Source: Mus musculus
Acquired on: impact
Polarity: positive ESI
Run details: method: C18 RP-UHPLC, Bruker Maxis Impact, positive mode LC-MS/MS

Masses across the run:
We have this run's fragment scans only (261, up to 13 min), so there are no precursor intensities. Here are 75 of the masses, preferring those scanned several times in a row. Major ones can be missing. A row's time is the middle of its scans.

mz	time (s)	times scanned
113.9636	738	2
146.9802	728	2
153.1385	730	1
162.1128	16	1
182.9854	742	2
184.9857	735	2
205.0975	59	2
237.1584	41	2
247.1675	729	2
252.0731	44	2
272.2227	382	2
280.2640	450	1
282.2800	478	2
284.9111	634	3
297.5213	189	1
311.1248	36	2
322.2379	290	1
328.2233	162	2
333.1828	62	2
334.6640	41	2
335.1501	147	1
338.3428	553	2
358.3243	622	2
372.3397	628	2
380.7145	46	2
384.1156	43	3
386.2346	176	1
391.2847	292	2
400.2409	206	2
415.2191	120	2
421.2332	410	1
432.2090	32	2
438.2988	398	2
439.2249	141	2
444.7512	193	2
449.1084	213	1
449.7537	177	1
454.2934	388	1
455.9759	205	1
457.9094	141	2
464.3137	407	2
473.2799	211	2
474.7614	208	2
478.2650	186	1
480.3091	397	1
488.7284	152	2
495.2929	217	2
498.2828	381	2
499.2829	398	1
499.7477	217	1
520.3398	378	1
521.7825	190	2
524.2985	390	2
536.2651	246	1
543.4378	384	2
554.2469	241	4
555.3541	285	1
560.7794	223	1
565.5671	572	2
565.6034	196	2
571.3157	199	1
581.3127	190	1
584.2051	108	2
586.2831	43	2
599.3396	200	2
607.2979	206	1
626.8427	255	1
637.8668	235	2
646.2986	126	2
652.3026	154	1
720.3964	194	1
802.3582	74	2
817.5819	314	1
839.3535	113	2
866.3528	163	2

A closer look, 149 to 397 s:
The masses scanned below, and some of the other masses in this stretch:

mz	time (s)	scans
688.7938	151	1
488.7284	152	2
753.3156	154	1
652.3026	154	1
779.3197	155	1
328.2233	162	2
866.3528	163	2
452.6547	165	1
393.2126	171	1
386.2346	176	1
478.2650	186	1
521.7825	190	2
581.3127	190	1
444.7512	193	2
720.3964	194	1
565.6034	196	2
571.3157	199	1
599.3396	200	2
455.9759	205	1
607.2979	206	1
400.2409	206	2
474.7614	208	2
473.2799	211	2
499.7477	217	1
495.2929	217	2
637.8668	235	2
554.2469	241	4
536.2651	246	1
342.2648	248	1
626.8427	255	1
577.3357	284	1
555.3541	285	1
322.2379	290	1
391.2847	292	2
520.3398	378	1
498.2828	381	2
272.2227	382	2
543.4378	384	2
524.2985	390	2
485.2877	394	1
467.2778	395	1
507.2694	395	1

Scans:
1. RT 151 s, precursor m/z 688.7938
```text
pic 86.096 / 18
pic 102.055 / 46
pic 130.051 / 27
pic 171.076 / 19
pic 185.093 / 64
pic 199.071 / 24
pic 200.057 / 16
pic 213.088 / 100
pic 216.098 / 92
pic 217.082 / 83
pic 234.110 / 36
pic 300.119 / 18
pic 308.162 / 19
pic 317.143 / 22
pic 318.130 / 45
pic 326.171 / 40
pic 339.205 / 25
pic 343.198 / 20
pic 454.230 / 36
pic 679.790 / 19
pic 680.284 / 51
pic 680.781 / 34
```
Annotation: Low-mass fragments fit 171.076 C7H11N2O3+, 102.055 C4H8NO2+. No confident formula. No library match.

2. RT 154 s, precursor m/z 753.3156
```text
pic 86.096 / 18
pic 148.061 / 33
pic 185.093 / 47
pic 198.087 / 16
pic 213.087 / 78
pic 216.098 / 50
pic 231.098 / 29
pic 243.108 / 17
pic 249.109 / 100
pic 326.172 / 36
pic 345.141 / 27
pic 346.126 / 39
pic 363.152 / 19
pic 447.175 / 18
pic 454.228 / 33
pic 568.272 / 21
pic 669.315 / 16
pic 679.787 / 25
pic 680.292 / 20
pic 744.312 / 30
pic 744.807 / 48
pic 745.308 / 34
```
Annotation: Low-mass fragments fit 148.061 C5H10NO4+, 86.096 C5H12N+. No confident formula. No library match.

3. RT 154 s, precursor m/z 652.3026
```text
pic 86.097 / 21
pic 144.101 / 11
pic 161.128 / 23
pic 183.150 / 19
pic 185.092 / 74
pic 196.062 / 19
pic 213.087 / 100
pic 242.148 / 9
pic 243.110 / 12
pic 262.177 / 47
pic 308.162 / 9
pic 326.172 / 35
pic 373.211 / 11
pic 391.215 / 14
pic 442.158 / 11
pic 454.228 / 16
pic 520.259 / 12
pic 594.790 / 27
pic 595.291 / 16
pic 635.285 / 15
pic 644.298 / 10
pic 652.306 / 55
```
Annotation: Losses from the precursor: C5H8O4 to 520.259. Low-mass fragments fit 86.097 C5H12N+. No confident formula. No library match.

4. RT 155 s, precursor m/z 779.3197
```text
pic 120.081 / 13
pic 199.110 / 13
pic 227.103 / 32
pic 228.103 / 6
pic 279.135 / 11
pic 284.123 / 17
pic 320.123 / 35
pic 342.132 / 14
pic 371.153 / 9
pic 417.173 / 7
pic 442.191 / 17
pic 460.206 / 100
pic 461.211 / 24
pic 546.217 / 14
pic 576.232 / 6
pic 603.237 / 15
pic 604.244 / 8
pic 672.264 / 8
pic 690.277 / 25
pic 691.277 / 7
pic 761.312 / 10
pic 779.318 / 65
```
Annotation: Ion formula probably C33H47N8O14+. Estimated probability 0.69.
Structure candidates for C33H46N8O14 [M+H]+, most likely first:
  CC(NC(=O)C(CO)NC(=O)CNC(=O)C(CCC(=O)O)NC(=O)C1CCCN1C(=O)C(CC(=O)O)NC(=O)CNC(=O)C(N)Cc1ccccc1)C(=O)O (in silico): 15%
  other: 85%
Peak assignments:
  779.318 C33H47N8O14+ precursor
  761.312 C33H45N8O13+ loss of H2O
  672.264 C30H38N7O11+
  604.244 C24H38N5O13+
  603.237 C22H35N8O12+
  342.132 C15H16N7O3+
  284.123 C12H18N3O5+
  228.103 C14H14NO2+
  227.103 C10H15N2O4+
  199.110 C12H13N3+•
  120.081 C8H10N+

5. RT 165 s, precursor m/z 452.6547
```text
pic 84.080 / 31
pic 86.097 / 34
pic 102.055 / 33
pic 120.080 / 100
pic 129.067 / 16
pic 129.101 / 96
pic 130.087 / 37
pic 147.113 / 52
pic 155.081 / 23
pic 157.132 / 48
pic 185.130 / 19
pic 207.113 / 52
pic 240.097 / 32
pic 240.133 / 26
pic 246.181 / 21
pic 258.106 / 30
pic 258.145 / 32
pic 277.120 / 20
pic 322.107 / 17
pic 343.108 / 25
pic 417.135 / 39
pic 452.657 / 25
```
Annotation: Low-mass fragments fit 155.081 C7H11N2O2+, 147.113 C6H15N2O2+, 120.080 C8H10N+, 102.055 C4H8NO2+, 86.097 C5H12N+, 84.080 C5H10N+. No confident formula. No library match.

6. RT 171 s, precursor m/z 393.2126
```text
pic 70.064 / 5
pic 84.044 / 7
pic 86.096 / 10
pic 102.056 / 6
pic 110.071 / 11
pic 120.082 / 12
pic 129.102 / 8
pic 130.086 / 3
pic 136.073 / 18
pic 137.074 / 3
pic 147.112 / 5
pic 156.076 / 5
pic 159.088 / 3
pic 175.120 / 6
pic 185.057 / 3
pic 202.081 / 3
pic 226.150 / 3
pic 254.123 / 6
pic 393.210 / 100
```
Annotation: Low-mass fragments fit 110.071 C5H8N3+, 102.056 C4H8NO2+, 86.096 C5H12N+, 84.044 C4H6NO+. No confident formula. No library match.

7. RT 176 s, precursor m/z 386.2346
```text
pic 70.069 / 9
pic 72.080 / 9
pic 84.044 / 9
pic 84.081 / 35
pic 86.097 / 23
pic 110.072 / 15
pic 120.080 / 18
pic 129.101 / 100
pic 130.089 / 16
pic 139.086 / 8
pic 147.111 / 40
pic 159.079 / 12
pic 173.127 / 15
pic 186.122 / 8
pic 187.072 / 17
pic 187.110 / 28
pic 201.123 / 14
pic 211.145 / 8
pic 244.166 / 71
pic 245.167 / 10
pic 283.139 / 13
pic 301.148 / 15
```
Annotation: Low-mass fragments fit 86.097 C5H12N+, 84.081 C5H10N+, 84.044 C4H6NO+. No confident formula. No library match.

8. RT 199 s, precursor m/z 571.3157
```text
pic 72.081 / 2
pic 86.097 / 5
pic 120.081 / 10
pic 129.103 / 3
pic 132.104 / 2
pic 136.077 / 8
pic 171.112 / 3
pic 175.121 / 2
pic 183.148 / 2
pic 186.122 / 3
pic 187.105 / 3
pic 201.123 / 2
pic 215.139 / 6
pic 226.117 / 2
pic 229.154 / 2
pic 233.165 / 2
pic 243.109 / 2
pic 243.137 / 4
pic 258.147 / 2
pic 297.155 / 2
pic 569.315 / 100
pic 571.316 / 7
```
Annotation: Low-mass fragments fit 120.081 C8H10N+, 86.097 C5H12N+. No confident formula. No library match.

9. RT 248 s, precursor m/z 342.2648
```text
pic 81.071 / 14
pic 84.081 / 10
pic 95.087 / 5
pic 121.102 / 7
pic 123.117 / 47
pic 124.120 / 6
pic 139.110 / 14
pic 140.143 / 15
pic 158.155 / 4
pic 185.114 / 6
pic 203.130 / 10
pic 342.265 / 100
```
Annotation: Ion formula probably C19H36NO4+. This spectrum alone may not be enough to confirm it. Estimated probability 0.65.
Peak assignments:
  342.265 C19H36NO4+ precursor
  140.143 C9H18N+
  123.117 C9H15+
  84.081 C5H10N+

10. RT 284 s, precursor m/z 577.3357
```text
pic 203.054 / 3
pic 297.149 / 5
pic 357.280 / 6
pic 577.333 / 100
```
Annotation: Likely formula C30H50O9 ([M+Na]+, ion C30H50NaO9+). Estimated probability 0.91. Likely class: Steroids and steroid derivatives. Another ion of the same compound would help confirm this.
Peak assignments:
  577.333 C30H50NaO9+ precursor
  357.280 C24H37O2+
  297.149 C19H21O3+
  203.054 C8H11O6+

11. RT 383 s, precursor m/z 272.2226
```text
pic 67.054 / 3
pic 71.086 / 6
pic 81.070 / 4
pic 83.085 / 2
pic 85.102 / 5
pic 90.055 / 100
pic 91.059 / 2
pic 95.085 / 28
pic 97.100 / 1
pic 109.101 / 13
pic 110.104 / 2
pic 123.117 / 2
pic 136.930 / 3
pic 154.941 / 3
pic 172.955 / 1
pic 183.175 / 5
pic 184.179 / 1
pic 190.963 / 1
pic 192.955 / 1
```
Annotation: Composition C15H30NO3+; not identified further. Estimated probability 1.00. Likely class: Carboxylic acids and derivatives.
Peak assignments:
  183.175 C12H23O+ loss of C3H7NO2
  109.101 C8H13+
  95.085 C7H11+
  90.055 C3H8NO2+
  85.102 C6H13+
  81.070 C6H9+
  71.086 C5H11+

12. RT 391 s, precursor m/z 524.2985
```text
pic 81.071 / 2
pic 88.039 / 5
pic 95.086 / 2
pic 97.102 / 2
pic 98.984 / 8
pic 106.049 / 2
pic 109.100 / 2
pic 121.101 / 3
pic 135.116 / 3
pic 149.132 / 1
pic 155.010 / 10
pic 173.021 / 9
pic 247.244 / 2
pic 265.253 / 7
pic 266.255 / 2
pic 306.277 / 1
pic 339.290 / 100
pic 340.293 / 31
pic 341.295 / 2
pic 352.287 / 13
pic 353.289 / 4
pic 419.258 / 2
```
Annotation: Composition C24H47NO9P+; not identified further. Estimated probability 1.00. Likely class: Glycerophospholipids.
Peak assignments:
  339.290 C21H39O3+
  265.253 C18H33O+
  173.021 C3H10O6P+
  155.010 C3H8O5P+
  98.984 H4O4P+
  88.039 C3H6NO2+

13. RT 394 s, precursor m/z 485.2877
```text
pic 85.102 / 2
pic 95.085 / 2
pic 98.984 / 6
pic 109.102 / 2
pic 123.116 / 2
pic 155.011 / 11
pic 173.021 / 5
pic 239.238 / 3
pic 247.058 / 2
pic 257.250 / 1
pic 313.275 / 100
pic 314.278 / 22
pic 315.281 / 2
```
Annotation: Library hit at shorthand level: LPG 16:0 | C22H45O9P | [M+H]+. Class: lysophosphatidylglycerol.
Peak assignments:
  313.275 C19H37O3+
  247.058 C6H16O8P+
  239.238 C16H31O+
  173.021 C3H10O6P+
  155.011 C3H8O5P+

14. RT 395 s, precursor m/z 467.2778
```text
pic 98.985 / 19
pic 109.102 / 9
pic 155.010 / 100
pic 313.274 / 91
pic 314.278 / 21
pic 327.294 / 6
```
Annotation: Appears at about the same time as scan 13, and together they fit one molecule, C22H45O9P, as [M+H]+ there and [M+H-H2O]+ here. That would make the ion C22H44O8P+.
Peak assignments:
  313.274 C19H37O3+
  155.010 C3H8O5P+
  109.102 C8H13+
  98.985 H4O4P+

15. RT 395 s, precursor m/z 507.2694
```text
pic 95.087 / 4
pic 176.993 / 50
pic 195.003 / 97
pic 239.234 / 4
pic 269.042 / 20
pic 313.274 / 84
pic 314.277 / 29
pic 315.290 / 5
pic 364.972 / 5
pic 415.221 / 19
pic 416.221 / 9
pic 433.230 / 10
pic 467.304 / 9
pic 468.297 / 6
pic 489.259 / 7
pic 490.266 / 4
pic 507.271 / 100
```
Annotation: Elutes with scan 13, and the two masses fit one molecule, C22H45O9P, as [M+H]+ there and [M+Na]+ here. Lipid LPG 16:0 (C22H45O9P, [M+Na]+); chains and positions are not fixed. Estimated probability 0.90.
Peak assignments:
  507.271 C22H45NaO9P+ precursor
  489.259 C22H43NaO8P+ loss of H2O
  415.221 C19H37NaO6P+ loss of C3H8O3
  315.290 C19H39O3+
  313.274 C19H37O3+
  195.003 C3H9NaO6P+
  176.993 C3H7NaO5P+

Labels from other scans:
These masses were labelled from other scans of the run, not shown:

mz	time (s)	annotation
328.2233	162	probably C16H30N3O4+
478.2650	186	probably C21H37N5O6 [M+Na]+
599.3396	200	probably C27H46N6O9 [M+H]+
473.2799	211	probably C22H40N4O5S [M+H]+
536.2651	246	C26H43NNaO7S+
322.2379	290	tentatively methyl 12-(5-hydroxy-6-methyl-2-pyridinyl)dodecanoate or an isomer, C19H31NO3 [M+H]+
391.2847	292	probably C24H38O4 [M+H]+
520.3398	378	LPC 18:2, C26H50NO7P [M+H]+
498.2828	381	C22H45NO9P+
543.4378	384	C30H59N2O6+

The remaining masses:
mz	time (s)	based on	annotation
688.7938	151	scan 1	no label
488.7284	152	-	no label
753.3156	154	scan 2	no label
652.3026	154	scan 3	no label
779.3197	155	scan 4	tentatively C33H47N8O14+
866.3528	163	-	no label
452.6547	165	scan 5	no label
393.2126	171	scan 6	no label
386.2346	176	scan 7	no label
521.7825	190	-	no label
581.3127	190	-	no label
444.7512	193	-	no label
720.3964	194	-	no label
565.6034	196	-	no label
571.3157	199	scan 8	no label
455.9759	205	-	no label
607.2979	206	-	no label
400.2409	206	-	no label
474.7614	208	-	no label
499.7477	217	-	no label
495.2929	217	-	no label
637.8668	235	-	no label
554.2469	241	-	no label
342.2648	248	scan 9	tentatively C19H36NO4+
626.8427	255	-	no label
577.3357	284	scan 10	probably C30H50O9 [M+Na]+
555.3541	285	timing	probably [M+H]+ of the molecule that gives 577.3357 (C30H50O9)
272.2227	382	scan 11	C15H30NO3+
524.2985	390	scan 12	C24H47NO9P+
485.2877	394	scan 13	putatively LPG 16:0, C22H45O9P [M+H]+
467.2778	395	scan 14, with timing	probably [M+H-H2O]+ of the molecule that gives 485.2877 (putatively LPG 16:0)
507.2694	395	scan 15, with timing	probably [M+Na]+ of the molecule that gives 485.2877 (putatively LPG 16:0)

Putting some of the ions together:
- At 284 s, 2 masses probably come from one molecule, C30H50O9: 577.3357 [M+Na]+ and 555.3541 [M+H]+.
- At 394 s, 3 masses probably come from one molecule, putatively LPG 16:0 (C22H45O9P): 485.2877 [M+H]+, 507.2694 [M+Na]+ and 467.2778 [M+H-H2O]+.